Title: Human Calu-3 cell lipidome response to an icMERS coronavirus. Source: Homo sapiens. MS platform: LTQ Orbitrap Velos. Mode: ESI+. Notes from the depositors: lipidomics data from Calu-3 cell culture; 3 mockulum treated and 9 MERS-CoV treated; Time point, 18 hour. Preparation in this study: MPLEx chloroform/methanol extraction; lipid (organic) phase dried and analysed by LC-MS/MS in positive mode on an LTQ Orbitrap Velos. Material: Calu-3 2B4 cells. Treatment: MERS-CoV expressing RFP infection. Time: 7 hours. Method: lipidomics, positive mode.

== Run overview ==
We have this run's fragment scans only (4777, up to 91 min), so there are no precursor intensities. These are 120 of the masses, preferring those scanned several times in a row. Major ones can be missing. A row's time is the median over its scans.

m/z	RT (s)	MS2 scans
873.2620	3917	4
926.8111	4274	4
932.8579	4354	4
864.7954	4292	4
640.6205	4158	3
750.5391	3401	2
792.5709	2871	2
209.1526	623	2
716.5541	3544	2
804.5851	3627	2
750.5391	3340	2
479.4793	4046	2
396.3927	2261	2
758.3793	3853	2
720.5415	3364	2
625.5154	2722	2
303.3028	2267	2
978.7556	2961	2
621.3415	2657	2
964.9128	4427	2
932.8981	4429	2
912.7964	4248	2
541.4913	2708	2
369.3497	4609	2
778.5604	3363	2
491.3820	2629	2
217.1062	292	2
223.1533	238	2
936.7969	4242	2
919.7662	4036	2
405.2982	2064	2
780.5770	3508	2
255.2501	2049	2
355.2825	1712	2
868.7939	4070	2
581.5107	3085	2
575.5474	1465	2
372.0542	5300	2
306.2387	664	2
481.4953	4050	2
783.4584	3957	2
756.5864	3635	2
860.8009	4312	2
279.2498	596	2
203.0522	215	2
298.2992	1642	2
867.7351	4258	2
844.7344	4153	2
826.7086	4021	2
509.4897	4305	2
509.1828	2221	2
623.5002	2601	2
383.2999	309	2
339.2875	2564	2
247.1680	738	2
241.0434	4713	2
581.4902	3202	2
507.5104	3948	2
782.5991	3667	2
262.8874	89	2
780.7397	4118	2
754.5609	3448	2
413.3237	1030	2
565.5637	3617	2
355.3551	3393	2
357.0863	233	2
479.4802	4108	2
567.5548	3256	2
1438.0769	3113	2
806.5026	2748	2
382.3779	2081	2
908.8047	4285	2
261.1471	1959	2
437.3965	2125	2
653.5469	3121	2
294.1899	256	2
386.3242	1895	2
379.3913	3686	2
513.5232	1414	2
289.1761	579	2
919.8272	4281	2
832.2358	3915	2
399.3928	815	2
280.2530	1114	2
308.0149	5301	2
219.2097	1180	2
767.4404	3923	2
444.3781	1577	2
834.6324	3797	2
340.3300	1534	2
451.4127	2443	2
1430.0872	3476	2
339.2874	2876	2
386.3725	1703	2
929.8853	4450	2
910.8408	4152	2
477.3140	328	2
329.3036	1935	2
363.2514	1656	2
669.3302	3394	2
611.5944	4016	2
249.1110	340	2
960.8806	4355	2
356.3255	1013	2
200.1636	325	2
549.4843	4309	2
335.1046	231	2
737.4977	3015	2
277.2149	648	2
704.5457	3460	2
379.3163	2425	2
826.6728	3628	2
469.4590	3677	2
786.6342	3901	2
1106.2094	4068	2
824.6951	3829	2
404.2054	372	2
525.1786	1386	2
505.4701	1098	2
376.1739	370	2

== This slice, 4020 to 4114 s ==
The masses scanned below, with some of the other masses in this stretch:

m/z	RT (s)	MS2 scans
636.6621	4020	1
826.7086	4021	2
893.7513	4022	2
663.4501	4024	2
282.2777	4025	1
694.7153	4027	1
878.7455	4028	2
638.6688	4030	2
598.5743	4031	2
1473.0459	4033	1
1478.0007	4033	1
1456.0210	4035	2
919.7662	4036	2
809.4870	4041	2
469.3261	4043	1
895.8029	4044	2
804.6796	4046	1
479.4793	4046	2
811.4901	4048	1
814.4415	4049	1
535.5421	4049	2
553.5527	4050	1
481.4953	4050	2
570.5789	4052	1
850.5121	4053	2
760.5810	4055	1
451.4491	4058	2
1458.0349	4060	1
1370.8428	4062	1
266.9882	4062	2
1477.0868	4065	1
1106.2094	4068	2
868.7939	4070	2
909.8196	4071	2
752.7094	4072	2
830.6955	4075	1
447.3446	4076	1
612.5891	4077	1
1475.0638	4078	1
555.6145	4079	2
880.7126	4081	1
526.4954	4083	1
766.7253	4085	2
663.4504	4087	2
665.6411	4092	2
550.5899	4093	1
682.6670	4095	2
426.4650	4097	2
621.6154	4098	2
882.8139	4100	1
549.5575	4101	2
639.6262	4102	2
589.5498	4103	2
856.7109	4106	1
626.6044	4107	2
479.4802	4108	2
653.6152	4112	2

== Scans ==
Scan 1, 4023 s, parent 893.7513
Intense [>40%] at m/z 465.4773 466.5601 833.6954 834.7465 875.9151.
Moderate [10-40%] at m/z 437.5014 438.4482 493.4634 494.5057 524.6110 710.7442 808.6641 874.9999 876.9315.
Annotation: Tentative composition C53H101N2O8+. This ion alone may not settle the call.

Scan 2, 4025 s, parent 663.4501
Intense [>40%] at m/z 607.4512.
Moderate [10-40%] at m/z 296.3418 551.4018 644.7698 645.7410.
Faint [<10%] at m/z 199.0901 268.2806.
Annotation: Composition C42H64O4P+; not identified further. A better scan would help confirm this. Some main peaks are unassigned, so the spectrum may be mixed.

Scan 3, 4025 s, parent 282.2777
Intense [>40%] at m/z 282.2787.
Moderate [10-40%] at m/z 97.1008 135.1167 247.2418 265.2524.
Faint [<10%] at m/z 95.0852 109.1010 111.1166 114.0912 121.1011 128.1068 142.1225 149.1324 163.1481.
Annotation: Tentatively the lipid FA 18:1 amide (C18H35NO, [M+H]+).
Assigned peaks: 95.0852: C7H11+ (loss of C11H25NO); 97.1008: C7H13+ (loss of C11H23NO); 109.1010: C8H13+ (loss of C10H23NO); 111.1166: C8H15+ (loss of C10H21NO); 114.0912: C6H12NO+ (loss of C12H24); 121.1011: C9H13+; 128.1068: C7H14NO+ (loss of C11H22); 135.1167: C10H15+; 142.1225: C8H16NO+ (loss of C10H20); 149.1324: C11H17+; 247.2418: C18H31+ (loss of H2O + NH3); 265.2524: C18H33O+ (loss of NH3); 282.2787: C18H36NO+ (precursor)

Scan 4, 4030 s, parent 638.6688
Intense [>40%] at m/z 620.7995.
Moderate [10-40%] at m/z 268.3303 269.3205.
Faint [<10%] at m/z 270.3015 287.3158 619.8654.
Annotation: Likely inorganic or metal-containing ion.

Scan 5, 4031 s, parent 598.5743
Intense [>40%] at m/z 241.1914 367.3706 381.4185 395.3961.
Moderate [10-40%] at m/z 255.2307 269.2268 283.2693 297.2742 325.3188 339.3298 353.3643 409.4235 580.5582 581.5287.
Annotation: Tentative composition C37H76NO4+.

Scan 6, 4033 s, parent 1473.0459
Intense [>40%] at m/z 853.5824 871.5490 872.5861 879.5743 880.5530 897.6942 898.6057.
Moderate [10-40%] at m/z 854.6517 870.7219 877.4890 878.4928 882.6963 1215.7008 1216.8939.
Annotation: Tentative composition C81H152NO17P2+. Some main peaks are unassigned, so the spectrum may be mixed.

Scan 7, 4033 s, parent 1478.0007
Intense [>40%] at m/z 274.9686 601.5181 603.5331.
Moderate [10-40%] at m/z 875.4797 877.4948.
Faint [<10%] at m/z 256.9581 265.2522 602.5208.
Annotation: Tentatively the lipid CL 72:5 (C81H148O17P2, [M+Na]+). Some main peaks are unassigned, so the spectrum may be mixed.

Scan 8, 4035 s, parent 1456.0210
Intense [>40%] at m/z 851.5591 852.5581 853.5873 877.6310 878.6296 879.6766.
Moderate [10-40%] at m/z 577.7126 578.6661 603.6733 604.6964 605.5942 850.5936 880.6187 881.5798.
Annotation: Comes out with scan 7, and together they fit one molecule, C81H148O17P2, as [M+Na]+ there and [M+H]+ here. That would make the ion C81H149O17P2+.

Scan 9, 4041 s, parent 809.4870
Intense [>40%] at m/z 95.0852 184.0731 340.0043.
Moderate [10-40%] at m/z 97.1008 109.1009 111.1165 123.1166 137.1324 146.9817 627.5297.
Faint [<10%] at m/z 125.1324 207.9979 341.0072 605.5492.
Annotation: By mass alone: 137.1324 C10H17+, 125.1324 C9H17+, 123.1166 C9H15+, 111.1165 C8H15+, 109.1009 C8H13+, 97.1008 C7H13+, 95.0852 C7H11+. No formula scored well. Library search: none.

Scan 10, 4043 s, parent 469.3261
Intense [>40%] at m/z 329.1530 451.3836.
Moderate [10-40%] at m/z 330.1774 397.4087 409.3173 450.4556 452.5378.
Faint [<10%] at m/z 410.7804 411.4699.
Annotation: Composition C28H46NaO4+; not identified further. A better scan would help confirm this.

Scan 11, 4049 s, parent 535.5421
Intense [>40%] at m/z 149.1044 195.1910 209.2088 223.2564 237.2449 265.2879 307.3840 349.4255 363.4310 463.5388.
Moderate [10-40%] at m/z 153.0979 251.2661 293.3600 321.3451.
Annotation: Likely inorganic or metal-containing ion. A better scan would help confirm this.

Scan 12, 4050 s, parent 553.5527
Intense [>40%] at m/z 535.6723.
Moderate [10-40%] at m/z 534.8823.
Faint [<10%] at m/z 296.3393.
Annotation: Tentative composition C36H73O3+. This ion alone may not settle the call.

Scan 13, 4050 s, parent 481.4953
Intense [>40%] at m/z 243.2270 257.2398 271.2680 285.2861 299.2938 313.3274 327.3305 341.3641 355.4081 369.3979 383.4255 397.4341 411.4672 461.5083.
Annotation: Tentative composition C32H65O2+. A better scan would help confirm this. Some main peaks are unassigned, so the spectrum may be mixed.

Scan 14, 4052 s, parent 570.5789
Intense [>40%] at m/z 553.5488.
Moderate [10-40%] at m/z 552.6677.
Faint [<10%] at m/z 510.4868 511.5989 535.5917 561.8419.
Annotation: Tentative composition C36H76NO3+.

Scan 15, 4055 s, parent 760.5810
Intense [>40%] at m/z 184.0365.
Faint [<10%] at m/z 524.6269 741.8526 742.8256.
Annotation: Tentatively the lipid PC 34:1 (C42H82NO8P, [M+H]+). A better scan would help confirm this.
Assigned peaks: 184.0365: C4H11NO5P+

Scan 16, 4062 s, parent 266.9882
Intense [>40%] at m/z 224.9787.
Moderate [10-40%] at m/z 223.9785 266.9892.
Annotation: Likely inorganic or metal-containing ion.

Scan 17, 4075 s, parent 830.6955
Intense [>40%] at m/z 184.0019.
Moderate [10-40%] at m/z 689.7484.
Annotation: Tentative composition C48H97NO7P+. A better scan would help confirm this.

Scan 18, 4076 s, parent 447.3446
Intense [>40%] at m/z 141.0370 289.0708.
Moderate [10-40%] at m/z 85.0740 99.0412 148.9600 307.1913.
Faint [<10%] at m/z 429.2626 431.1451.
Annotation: Tentative composition C28H47O4+. A better scan would help confirm this. Some main peaks are unassigned, so the spectrum may be mixed.

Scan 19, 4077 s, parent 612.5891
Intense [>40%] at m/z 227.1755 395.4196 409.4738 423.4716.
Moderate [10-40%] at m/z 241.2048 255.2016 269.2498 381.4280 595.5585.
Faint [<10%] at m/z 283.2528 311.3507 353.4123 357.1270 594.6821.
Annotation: Tentative composition C38H78NO4+. Some main peaks are unassigned, so the spectrum may be mixed.

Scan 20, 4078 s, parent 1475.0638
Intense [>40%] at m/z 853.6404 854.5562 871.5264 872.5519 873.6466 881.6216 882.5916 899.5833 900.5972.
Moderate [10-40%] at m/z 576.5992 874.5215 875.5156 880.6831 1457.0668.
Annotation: Tentative composition C81H154NO17P2+. A better scan would help confirm this. Some main peaks are unassigned, so the spectrum may be mixed.

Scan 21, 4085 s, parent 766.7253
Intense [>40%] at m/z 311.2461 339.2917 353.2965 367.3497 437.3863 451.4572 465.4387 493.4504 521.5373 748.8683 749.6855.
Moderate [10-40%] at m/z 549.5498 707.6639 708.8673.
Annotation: Tentative composition C48H96NO5+.

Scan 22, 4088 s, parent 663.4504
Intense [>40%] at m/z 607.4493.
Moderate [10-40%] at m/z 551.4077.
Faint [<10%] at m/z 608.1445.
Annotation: Composition C42H64O4P+; not identified further. A better scan would help confirm this. Some main peaks are unassigned, so the spectrum may be mixed.

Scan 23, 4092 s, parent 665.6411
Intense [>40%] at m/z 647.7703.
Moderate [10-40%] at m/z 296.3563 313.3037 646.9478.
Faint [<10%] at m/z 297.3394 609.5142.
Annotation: Tentative composition C43H85O4+. This ion alone may not settle the call. Some main peaks are unassigned, so the spectrum may be mixed.

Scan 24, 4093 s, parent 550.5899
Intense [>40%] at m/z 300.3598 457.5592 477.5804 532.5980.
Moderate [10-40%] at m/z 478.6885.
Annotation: Tentative composition C37H76NO+. A better scan would help confirm this.

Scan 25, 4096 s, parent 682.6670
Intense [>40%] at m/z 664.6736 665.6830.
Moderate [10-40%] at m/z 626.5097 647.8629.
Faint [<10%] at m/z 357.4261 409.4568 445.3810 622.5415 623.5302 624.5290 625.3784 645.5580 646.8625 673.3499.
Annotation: Likely inorganic or metal-containing ion.

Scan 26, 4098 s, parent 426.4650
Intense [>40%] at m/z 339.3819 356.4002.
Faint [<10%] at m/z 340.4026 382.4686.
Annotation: Composition C28H60NO+; not identified further. A better scan would help confirm this.

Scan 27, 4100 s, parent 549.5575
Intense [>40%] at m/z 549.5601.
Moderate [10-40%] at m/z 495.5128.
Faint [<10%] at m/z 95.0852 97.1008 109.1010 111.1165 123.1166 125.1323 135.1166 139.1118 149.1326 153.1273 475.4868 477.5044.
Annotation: Tentative composition C37H73O2+.
Assigned peaks: 95.0852: C7H11+; 97.1008: C7H13+; 109.1010: C8H13+; 111.1165: C8H15+; 123.1166: C9H15+; 125.1323: C9H17+; 135.1166: C10H15+; 139.1118: C9H15O+; 149.1326: C11H17+; 153.1273: C10H17O+; 475.4868: C33H63O+ (loss of C4H10O); 495.5128: C33H67O2+ (loss of C4H6); 549.5601: C37H73O2+ (precursor)

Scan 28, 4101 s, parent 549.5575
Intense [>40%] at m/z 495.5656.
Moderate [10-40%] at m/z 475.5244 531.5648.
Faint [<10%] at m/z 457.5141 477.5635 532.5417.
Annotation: Tentative composition C37H73O2+. A better scan would help confirm this. Some main peaks are unassigned, so the spectrum may be mixed.

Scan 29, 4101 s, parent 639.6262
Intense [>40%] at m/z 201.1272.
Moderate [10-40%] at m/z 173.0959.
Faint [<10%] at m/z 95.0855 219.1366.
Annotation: Ranked ion formulas (unconfirmed): C41H83O4+, score 0.78. Top candidate: [M+H]+ of C41H82O4. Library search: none.

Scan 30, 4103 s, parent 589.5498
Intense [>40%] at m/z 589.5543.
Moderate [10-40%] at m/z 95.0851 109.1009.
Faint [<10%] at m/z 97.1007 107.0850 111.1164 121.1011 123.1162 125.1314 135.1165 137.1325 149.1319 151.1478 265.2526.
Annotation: By mass alone: 151.1478 C11H19+, 149.1319 C11H17+, 137.1325 C10H17+, 135.1165 C10H15+, 123.1162 C9H15+, 121.1011 C9H13+, 111.1164 C8H15+, 109.1009 C8H13+, 107.0850 C8H11+, 97.1007 C7H13+, 95.0851 C7H11+. Ranked ion formulas (unconfirmed): C34H73N2O5+, score 0.16. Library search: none.

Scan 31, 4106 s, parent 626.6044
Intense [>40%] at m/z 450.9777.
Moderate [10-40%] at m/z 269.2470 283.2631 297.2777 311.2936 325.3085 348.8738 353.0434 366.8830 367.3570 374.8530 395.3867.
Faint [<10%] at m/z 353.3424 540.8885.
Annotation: Tentative composition C39H80NO4+.

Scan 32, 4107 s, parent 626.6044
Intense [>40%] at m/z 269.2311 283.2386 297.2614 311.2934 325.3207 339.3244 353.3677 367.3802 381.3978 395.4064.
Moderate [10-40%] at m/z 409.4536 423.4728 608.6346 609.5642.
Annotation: Tentative composition C39H80NO4+.

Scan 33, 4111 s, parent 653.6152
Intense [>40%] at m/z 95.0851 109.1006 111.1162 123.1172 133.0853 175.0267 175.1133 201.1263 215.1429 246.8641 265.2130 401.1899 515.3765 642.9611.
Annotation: Tentative composition C40H81N2O4+.

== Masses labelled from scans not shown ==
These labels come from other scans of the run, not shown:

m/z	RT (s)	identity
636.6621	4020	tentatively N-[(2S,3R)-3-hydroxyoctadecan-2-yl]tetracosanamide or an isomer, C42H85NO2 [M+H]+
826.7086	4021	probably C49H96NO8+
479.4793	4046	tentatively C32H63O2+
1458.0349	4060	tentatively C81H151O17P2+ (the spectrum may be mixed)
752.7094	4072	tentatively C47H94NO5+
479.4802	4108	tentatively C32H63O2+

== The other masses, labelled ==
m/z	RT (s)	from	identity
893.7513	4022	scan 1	tentatively C53H101N2O8+
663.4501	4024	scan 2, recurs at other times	probably C42H64O4P+ (the spectrum may be mixed) (perhaps background, or a peak's tail)
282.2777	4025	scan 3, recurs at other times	tentatively FA 18:1 amide, C18H35NO [M+H]+, usually a lab contaminant (perhaps background, or a peak's tail)
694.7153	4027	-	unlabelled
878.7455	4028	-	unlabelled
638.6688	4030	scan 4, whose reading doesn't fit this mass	unlabelled
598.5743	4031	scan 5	tentatively C37H76NO4+
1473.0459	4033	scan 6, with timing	probably [M+NH4]+ of the molecule that gives 1478.0007 (tentatively CL 72:5)
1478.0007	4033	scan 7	tentatively CL 72:5, C81H148O17P2 [M+Na]+ (the spectrum may be mixed)
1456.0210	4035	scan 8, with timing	probably [M+H]+ of the molecule that gives 1478.0007 (tentatively CL 72:5)
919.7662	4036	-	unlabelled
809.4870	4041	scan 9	unlabelled
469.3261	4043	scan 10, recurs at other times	probably C28H46NaO4+ (perhaps background, or a peak's tail)
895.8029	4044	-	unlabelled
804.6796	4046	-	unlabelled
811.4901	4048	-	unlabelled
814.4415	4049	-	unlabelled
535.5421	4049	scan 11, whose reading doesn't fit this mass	unlabelled
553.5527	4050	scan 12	tentatively C36H73O3+
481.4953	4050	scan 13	tentatively C32H65O2+ (the spectrum may be mixed)
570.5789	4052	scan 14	tentatively C36H76NO3+
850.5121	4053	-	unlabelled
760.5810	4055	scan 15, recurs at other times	tentatively PC 34:1, C42H82NO8P [M+H]+ (perhaps background, or a peak's tail)
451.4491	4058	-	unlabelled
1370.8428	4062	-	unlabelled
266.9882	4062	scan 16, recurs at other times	probably an inorganic or metal-containing ion (perhaps background, or a peak's tail)
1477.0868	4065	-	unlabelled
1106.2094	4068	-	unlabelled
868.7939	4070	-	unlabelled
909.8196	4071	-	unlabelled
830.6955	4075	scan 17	tentatively C48H97NO7P+
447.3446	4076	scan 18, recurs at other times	tentatively C28H47O4+ (the spectrum may be mixed) (perhaps background, or a peak's tail)
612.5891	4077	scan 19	tentatively C38H78NO4+ (the spectrum may be mixed)
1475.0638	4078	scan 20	tentatively C81H154NO17P2+ (the spectrum may be mixed)
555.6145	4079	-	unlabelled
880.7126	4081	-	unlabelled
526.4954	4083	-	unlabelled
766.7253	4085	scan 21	tentatively C48H96NO5+
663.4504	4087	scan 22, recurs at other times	probably C42H64O4P+ (the spectrum may be mixed) (perhaps background, or a peak's tail)
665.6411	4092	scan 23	tentatively C43H85O4+ (the spectrum may be mixed)
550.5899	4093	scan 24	tentatively C37H76NO+
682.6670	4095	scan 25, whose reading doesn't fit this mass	unlabelled
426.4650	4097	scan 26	probably C28H60NO+
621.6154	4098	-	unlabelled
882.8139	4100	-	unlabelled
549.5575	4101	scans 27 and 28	tentatively C37H73O2+
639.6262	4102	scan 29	unlabelled
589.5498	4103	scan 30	unlabelled
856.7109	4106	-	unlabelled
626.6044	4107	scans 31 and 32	tentatively C39H80NO4+
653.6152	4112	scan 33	tentatively C40H81N2O4+

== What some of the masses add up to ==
- At 4033 s, 3 masses probably come from one molecule, tentatively CL 72:5 (C81H148O17P2): 1478.0007 [M+Na]+, 1456.0210 [M+H]+ and 1473.0459 [M+NH4]+.